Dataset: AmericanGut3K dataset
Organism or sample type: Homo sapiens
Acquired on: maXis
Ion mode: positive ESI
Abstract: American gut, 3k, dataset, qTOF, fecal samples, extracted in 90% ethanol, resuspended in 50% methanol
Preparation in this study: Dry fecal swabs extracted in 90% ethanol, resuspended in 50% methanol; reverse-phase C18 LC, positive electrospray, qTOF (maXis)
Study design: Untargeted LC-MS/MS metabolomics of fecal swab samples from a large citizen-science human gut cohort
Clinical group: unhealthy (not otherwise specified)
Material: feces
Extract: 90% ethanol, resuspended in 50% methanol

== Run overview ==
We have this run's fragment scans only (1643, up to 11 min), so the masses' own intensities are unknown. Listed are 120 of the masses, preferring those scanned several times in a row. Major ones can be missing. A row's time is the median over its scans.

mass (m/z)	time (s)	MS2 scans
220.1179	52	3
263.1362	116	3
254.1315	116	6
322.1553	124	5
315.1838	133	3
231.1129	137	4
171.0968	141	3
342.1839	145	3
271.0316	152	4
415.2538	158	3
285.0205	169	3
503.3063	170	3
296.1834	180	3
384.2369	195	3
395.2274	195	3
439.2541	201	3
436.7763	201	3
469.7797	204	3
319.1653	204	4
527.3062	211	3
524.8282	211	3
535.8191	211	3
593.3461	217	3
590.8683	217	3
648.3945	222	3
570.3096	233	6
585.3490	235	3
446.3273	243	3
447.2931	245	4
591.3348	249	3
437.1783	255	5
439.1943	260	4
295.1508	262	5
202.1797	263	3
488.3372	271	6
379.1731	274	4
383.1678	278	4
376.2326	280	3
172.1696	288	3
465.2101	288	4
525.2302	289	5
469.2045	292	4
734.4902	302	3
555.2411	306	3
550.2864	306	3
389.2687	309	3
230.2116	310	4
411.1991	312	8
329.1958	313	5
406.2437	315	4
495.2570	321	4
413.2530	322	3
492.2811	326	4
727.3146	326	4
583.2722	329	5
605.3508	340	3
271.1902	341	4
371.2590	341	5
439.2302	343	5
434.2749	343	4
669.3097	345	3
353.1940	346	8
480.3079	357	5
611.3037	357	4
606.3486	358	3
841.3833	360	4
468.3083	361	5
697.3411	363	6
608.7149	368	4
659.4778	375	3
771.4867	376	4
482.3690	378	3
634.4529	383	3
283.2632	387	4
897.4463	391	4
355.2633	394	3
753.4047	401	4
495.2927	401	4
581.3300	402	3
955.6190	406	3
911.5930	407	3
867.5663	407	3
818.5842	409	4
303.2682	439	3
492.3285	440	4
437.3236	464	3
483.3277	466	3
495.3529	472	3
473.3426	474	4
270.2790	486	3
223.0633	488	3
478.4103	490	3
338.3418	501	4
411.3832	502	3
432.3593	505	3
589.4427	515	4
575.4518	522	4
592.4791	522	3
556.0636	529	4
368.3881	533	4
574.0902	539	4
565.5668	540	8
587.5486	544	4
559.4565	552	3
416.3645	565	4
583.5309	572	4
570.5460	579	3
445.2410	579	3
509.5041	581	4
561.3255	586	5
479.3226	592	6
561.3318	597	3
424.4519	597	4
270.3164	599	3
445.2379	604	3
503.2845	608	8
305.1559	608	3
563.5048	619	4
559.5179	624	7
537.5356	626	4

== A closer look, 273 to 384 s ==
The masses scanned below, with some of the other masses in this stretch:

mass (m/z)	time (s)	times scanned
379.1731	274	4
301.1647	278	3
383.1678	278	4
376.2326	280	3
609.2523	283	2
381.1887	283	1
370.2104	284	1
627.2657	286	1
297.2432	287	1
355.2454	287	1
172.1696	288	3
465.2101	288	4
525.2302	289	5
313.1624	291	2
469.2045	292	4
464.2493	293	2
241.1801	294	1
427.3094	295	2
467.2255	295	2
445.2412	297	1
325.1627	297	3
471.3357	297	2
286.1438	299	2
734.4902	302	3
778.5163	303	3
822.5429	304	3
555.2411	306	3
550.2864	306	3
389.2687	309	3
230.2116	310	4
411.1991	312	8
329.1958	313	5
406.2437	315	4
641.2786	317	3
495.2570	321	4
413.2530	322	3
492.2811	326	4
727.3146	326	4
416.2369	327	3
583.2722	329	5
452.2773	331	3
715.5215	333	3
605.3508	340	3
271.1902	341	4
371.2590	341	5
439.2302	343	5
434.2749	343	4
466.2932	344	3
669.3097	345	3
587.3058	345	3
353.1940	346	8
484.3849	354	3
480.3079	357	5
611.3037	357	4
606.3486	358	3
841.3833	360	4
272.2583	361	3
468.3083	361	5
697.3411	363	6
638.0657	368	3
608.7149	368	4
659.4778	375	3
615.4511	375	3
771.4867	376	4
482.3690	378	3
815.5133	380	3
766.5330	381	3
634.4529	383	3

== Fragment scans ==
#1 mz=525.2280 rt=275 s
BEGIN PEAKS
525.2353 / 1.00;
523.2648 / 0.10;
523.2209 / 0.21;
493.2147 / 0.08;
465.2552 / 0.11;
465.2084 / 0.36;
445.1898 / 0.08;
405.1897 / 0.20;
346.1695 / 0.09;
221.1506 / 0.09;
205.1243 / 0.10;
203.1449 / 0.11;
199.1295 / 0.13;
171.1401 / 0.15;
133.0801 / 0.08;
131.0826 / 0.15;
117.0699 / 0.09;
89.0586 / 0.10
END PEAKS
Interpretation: Fragments with one fitting formula: 117.0699 C9H9+, 89.0586 C4H9O2+. Possible markers: 89.0586 (polyethylene glycol unit). No confident formula. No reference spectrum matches.

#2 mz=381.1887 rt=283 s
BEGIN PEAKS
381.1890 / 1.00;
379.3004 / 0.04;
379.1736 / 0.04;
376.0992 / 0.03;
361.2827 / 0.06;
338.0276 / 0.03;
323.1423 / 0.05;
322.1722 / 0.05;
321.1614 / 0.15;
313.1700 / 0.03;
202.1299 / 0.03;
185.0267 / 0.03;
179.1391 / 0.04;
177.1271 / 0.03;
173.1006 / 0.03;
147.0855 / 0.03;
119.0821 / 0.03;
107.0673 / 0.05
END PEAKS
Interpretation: Tentative composition C18H30NaO7+. A better scan would help confirm this.

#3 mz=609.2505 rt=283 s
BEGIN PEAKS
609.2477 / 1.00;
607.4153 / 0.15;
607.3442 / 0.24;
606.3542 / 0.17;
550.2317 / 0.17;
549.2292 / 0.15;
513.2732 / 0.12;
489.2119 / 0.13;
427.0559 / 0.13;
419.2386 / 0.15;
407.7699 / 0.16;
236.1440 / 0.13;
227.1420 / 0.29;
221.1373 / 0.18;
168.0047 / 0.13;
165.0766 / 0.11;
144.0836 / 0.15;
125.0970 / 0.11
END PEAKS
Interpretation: Tentative composition C28H42NaO13+. A better scan would help confirm this.

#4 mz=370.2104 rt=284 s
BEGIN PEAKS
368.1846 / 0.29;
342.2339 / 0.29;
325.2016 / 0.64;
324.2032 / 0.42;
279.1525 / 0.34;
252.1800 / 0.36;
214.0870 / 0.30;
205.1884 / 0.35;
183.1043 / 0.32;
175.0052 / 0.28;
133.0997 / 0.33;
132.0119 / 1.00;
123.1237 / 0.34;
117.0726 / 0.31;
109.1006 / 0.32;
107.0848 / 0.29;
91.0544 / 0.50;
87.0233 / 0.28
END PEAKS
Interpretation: Mass differences fit CH2O2 to 324.2032. Fragments with one fitting formula: 109.1006 C8H13+, 107.0848 C8H11+, 91.0544 C7H7+. Possible markers: 91.0544 (benzyl or tropylium). No confident formula. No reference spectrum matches.

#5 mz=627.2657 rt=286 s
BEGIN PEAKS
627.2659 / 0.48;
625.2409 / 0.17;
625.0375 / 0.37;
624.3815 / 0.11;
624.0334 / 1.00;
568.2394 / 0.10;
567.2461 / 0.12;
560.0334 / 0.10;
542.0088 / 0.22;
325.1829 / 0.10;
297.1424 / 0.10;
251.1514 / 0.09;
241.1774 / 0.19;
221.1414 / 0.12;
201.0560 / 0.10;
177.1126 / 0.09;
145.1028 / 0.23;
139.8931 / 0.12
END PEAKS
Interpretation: No confident formula. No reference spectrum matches.

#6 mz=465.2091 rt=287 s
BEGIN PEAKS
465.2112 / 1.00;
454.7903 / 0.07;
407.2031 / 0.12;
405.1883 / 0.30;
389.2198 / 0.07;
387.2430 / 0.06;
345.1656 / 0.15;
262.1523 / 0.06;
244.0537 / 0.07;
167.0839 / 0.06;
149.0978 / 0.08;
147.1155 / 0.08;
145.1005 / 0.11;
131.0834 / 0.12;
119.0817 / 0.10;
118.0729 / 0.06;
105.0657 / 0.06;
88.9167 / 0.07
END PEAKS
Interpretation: Mass differences fit C2H4O2 to 405.1883. Fragments with one fitting formula: 147.1155 C11H15+, 145.1005 C11H13+. No confident formula. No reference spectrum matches.

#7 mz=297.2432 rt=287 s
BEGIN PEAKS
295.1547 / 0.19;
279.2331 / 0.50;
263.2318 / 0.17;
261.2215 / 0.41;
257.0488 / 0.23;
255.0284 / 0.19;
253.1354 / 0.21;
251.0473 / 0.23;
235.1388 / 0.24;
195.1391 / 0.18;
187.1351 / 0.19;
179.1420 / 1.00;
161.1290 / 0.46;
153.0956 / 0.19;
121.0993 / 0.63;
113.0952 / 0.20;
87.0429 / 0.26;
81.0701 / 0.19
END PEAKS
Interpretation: Composition C18H33O3+; not identified further.

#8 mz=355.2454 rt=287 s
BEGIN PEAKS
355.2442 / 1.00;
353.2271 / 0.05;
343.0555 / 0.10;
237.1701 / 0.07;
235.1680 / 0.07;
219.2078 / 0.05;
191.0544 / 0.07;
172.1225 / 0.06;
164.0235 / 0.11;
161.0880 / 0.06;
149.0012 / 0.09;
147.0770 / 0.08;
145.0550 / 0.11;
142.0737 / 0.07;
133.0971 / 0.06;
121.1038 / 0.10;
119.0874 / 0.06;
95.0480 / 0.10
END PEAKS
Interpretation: Composition C18H36NaO5+; not identified further. This ion alone may not settle the call.

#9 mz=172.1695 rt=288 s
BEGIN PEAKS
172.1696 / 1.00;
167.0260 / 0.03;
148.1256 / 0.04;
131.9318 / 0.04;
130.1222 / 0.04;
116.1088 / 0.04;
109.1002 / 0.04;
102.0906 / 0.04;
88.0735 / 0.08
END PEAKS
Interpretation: Ion C10H22NO+, likely [M+H]+ of C10H21NO; structure open.

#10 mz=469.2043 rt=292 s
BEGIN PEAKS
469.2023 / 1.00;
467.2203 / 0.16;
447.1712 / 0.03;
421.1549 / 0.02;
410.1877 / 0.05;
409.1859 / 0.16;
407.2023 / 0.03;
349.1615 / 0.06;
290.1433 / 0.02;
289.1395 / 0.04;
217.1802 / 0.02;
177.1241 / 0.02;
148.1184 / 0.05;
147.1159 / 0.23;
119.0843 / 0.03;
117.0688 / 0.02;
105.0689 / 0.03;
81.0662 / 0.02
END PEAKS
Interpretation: Tentative composition C21H34NaO10+.
Peak assignments:
- 469.2023 = precursor
- 409.1859 = C21H29O8+
- 407.2023 = C20H32NaO7+ loss of CH2O3
- 289.1395 = C15H22NaO4+
- 217.1802 = C12H25O3+
- 177.1241 = C10H18NaO+
- 147.1159 = C11H15+
- 119.0843 = C9H11+
- 117.0688 = C9H9+
- 105.0689 = C8H9+

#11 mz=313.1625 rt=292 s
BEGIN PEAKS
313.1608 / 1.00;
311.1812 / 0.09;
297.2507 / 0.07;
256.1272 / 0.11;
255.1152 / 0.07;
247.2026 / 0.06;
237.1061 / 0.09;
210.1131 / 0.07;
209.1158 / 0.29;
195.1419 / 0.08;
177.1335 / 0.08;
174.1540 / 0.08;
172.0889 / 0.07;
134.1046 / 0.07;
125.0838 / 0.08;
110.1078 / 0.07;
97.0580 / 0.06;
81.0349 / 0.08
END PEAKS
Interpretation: Tentative composition C14H26NaO6+. A better scan would help confirm this.

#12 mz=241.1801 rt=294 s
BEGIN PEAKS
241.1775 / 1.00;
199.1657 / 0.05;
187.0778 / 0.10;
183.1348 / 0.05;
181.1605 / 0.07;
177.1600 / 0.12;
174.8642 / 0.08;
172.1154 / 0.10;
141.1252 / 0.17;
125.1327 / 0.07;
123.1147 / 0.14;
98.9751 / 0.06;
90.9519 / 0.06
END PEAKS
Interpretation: Tentative composition C14H25O3+.

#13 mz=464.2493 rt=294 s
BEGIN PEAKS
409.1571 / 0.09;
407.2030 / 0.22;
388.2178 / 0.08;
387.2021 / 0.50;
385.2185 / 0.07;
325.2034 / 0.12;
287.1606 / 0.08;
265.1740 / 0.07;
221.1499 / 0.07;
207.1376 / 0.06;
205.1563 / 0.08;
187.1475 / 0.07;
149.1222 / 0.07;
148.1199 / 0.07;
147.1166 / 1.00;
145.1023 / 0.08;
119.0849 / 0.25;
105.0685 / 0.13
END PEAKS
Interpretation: Tentative composition C21H38NO10+.
Peak assignments:
- 388.2178 = C15H34NO10+ loss of C6H4
- 387.2021 = C19H31O8+ loss of C2H7NO2
- 385.2185 = C20H33O7+ loss of CH5NO3
- 207.1376 = C13H19O2+
- 187.1475 = C14H19+
- 147.1166 = C11H15+
- 119.0849 = C9H11+
- 105.0685 = C8H9+

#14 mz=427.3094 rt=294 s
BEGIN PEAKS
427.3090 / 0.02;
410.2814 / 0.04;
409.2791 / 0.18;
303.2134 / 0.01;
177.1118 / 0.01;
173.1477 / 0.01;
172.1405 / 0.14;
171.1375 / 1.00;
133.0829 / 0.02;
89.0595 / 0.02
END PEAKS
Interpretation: Candidate ion formulas, none certain: C22H43N4O2S+ 0.25. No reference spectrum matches.

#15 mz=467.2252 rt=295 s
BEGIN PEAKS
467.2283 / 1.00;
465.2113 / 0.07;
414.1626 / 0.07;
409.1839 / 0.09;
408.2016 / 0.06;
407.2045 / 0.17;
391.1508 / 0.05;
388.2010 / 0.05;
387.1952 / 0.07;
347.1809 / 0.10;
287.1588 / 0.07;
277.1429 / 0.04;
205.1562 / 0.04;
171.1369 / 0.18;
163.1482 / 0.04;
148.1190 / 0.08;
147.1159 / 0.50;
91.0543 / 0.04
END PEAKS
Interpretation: Mass differences fit C2H4O2 to 407.2045, C6H12O6 to 287.1588. Fragments with one fitting formula: 163.1482 C12H19+, 147.1159 C11H15+, 91.0543 C7H7+. No confident formula. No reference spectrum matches.

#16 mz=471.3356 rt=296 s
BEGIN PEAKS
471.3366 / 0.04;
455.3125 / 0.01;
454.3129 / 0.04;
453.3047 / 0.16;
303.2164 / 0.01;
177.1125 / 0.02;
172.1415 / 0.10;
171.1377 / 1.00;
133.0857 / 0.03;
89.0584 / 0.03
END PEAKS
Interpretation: Fragments with one fitting formula: 171.1377 C10H19O2+. Candidate ion formulas, none certain: C27H43N4O3+ 0.08. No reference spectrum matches.

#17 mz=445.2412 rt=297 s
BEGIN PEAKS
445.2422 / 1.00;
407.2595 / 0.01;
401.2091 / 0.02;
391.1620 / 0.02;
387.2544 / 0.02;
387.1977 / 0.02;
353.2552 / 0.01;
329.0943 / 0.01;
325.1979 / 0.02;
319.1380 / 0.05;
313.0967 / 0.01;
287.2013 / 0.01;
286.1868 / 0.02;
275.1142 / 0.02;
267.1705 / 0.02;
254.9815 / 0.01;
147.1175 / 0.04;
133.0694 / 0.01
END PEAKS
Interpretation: Composition C20H38NaO9+; not identified further. A better scan would help confirm this.

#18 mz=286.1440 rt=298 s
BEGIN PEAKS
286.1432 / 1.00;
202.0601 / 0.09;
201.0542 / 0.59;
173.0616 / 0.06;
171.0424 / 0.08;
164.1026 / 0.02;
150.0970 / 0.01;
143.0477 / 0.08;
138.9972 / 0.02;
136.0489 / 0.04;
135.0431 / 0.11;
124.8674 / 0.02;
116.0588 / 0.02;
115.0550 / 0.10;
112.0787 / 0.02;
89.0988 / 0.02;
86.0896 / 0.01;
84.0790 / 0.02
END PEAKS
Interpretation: Composition C17H20NO3+; not identified further. Likely class: Benzodioxoles. A better scan would help confirm this.
Peak assignments:
- 286.1432 = precursor
- 201.0542 = C12H9O3+ loss of C5H11N
- 171.0424 = C11H7O2+
- 143.0477 = C10H7O+
- 135.0431 = C8H7O2+

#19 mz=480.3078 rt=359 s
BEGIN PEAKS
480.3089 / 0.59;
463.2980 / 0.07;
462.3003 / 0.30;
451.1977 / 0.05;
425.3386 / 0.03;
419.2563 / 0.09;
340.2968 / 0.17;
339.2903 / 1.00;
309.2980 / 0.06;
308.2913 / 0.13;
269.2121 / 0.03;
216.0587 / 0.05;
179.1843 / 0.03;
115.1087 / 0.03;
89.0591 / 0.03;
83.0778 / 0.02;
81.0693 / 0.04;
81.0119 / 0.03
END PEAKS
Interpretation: [M+H]+ of LPE 18:1, C23H46NO7P (rule-based lipid annotation).
Peak assignments:
- 480.3089 = precursor
- 419.2563 = C21H40O6P+ loss of C2H7NO

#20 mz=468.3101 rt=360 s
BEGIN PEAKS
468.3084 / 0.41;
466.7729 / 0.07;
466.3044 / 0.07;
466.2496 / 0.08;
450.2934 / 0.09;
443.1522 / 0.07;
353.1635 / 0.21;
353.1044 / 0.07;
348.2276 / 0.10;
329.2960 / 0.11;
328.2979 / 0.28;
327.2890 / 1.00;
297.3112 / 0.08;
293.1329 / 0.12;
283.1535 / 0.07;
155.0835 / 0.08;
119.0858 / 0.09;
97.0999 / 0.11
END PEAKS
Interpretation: LPE 17:0, C22H46NO7P, [M+H]+; lysophosphatidylethanolamine by its class-specific fragments.
Peak assignments:
- 468.3084 = precursor
- 450.2934 = C22H45NO6P+ loss of H2O
- 348.2276 = C17H35NO4P+
- 327.2890 = C20H39O3+
- 155.0835 = C5H16O3P+
- 119.0858 = C9H11+
- 97.0999 = C7H13+

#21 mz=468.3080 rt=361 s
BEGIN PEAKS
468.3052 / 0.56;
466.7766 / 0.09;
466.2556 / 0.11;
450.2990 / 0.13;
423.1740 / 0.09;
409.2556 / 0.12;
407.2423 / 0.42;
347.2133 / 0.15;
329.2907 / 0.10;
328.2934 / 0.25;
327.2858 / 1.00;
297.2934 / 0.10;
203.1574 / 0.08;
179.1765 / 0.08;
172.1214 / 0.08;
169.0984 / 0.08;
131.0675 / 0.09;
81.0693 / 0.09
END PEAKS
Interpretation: Fragments are those of a lysophosphatidylethanolamine. Mass fits LPE 17:0, C22H46NO7P, as [M+H]+.
Peak assignments:
- 468.3052 = precursor
- 450.2990 = C22H45NO6P+ loss of H2O
- 169.0984 = C6H18O3P+
- 81.0693 = C6H9+

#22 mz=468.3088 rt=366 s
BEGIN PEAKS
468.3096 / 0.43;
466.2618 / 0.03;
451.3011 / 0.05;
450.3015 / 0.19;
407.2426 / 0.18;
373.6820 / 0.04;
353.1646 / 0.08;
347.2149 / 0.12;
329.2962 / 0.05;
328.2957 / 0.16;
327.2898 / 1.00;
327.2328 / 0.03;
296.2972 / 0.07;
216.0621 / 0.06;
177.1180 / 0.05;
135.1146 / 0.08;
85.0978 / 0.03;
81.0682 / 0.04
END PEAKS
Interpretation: lysophosphatidylethanolamine; LPE 17:0; C22H46NO7P; [M+H]+. The spectrum gives chain length, not branching or attachment site.
Peak assignments:
- 468.3096 = precursor
- 327.2898 = C20H39O3+
- 216.0621 = C5H15NO6P+

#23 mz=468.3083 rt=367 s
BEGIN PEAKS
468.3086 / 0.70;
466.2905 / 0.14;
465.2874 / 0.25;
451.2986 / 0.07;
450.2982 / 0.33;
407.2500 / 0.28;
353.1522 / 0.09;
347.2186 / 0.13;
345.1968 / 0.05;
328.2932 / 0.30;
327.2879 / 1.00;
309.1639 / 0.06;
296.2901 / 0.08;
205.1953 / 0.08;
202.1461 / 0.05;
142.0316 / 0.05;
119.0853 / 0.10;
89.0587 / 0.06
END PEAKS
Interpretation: Fragments are those of a lysophosphatidylethanolamine. Mass fits LPE 17:0, C22H46NO7P, as [M+H]+.
Peak assignments:
- 468.3086 = precursor
- 450.2982 = C22H45NO6P+ loss of H2O
- 327.2879 = C20H39O3+
- 205.1953 = C15H25+
- 119.0853 = C9H11+
- 89.0587 = C4H9O2+

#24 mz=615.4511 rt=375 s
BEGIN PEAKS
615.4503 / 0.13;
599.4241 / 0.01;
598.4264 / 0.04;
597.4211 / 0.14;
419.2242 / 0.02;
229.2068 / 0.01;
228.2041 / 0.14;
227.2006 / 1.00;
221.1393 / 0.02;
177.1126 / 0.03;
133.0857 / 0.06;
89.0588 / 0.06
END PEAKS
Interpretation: Fragments with one fitting formula: 133.0857 C6H13O3+, 89.0588 C4H9O2+. No confident formula. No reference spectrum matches.

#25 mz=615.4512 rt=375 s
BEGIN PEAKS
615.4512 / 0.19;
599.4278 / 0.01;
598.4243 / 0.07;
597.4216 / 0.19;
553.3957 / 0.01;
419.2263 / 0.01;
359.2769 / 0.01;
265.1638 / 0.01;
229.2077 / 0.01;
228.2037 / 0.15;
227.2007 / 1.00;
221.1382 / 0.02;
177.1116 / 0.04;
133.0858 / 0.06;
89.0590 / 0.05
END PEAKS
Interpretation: Fragments with one fitting formula: 133.0858 C6H13O3+, 89.0590 C4H9O2+. No confident formula. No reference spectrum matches.

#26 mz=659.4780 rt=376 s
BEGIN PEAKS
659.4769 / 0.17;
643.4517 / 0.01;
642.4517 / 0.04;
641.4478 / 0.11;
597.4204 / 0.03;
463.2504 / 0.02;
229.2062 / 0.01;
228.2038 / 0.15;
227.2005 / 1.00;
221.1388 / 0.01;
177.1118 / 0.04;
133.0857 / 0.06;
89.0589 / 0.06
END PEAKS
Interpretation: Fragments with one fitting formula: 133.0857 C6H13O3+, 89.0589 C4H9O2+. No confident formula. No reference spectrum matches.

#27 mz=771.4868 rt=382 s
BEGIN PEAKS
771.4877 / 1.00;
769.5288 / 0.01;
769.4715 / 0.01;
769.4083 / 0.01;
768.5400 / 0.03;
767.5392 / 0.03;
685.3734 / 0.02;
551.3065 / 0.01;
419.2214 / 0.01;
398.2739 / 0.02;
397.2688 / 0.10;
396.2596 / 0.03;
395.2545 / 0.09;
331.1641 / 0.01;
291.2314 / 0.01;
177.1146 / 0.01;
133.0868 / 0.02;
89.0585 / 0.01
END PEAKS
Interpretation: Tentatively CCCCCCCCCc1ccc(OCCOCCOCCOCCOCCOCCOCCOCCOCCOCCOCCOCCO)cc1 (C39H72O13, [M+Na]+). This ion alone may not settle the call.
Peak assignments:
- 771.4877 = precursor
- 685.3734 = C33H58NaO13+ loss of C6H14
- 551.3065 = C26H47O12+
- 291.2314 = C19H31O2+
- 89.0585 = C4H9O2+

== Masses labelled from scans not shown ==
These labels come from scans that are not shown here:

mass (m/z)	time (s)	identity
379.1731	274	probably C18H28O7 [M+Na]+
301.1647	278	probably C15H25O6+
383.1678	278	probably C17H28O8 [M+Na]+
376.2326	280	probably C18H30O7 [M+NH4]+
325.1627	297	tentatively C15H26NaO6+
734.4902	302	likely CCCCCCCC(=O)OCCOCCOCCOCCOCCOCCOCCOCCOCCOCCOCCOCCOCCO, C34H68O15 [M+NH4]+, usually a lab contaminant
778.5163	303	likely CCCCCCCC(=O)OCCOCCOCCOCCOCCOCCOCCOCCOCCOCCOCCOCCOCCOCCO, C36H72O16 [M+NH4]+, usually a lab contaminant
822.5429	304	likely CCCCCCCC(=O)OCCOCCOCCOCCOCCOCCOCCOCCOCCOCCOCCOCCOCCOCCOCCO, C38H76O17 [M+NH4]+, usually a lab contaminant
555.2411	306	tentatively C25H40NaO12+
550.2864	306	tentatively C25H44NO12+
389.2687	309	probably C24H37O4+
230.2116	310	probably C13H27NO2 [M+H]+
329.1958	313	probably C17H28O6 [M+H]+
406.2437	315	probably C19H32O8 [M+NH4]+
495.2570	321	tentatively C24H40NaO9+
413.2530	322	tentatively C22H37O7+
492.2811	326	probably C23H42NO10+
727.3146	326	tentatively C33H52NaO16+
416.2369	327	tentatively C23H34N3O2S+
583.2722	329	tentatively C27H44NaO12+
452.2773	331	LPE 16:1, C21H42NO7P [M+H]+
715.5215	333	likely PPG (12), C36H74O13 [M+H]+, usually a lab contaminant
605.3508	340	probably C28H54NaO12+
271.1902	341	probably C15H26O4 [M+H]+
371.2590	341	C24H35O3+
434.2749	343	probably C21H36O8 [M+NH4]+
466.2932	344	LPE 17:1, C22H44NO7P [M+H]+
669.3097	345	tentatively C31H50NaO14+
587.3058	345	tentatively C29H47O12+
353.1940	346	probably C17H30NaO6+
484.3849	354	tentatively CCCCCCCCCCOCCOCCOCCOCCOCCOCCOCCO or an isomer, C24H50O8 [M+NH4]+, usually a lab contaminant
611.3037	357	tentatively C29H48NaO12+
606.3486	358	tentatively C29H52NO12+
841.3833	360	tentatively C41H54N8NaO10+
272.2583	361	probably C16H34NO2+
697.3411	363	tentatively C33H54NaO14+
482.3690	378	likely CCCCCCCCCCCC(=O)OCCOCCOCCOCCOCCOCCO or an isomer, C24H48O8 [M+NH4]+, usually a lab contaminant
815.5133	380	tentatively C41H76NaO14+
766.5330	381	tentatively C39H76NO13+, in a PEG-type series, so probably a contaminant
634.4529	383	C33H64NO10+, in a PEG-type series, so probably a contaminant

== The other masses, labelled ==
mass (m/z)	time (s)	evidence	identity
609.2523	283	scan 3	tentatively C28H42NaO13+
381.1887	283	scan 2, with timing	probably [M+Na]+ of the molecule that gives 376.2326 (C18H30O7)
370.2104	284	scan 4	unassigned
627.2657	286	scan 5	unassigned
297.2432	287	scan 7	probably C18H33O3+
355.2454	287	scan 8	probably C18H36NaO5+
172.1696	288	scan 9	probably C10H21NO [M+H]+
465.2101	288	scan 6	unassigned
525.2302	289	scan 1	unassigned
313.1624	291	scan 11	tentatively C14H26NaO6+
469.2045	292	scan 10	tentatively C21H34NaO10+
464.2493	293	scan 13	tentatively C21H38NO10+
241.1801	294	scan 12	tentatively C14H25O3+
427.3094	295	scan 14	unassigned
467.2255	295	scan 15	unassigned
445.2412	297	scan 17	probably C20H38NaO9+
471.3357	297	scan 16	unassigned
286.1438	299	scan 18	probably C17H20NO3+
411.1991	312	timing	probably [M+Na]+ of the molecule that gives 406.2437 (C19H32O8)
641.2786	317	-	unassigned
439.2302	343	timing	probably [M+Na]+ of the molecule that gives 434.2749 (C21H36O8)
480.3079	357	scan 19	LPE 18:1, C23H46NO7P [M+H]+
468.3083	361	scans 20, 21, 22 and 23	LPE 17:0, C22H46NO7P [M+H]+
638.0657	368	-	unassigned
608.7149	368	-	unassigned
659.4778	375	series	probably a PEG-type polymer or detergent, in a series with steps of C2H4O
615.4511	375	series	probably a PEG-type polymer or detergent, in a series with steps of C2H4O
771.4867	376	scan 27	tentatively CCCCCCCCCc1ccc(OCCOCCOCCOCCOCCOCCOCCOCCOCCOCCOCCOCCO)cc1, C39H72O13 [M+Na]+, usually a lab contaminant

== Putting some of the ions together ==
- At 280 s, 2 masses probably come from one molecule, C18H30O7: 376.2326 [M+NH4]+ and 381.1887 [M+Na]+.
- At 315 s, 2 masses probably come from one molecule, C19H32O8: 406.2437 [M+NH4]+ and 411.1991 [M+Na]+.
- At 343 s, 2 masses probably come from one molecule, C21H36O8: 434.2749 [M+NH4]+ and 439.2302 [M+Na]+.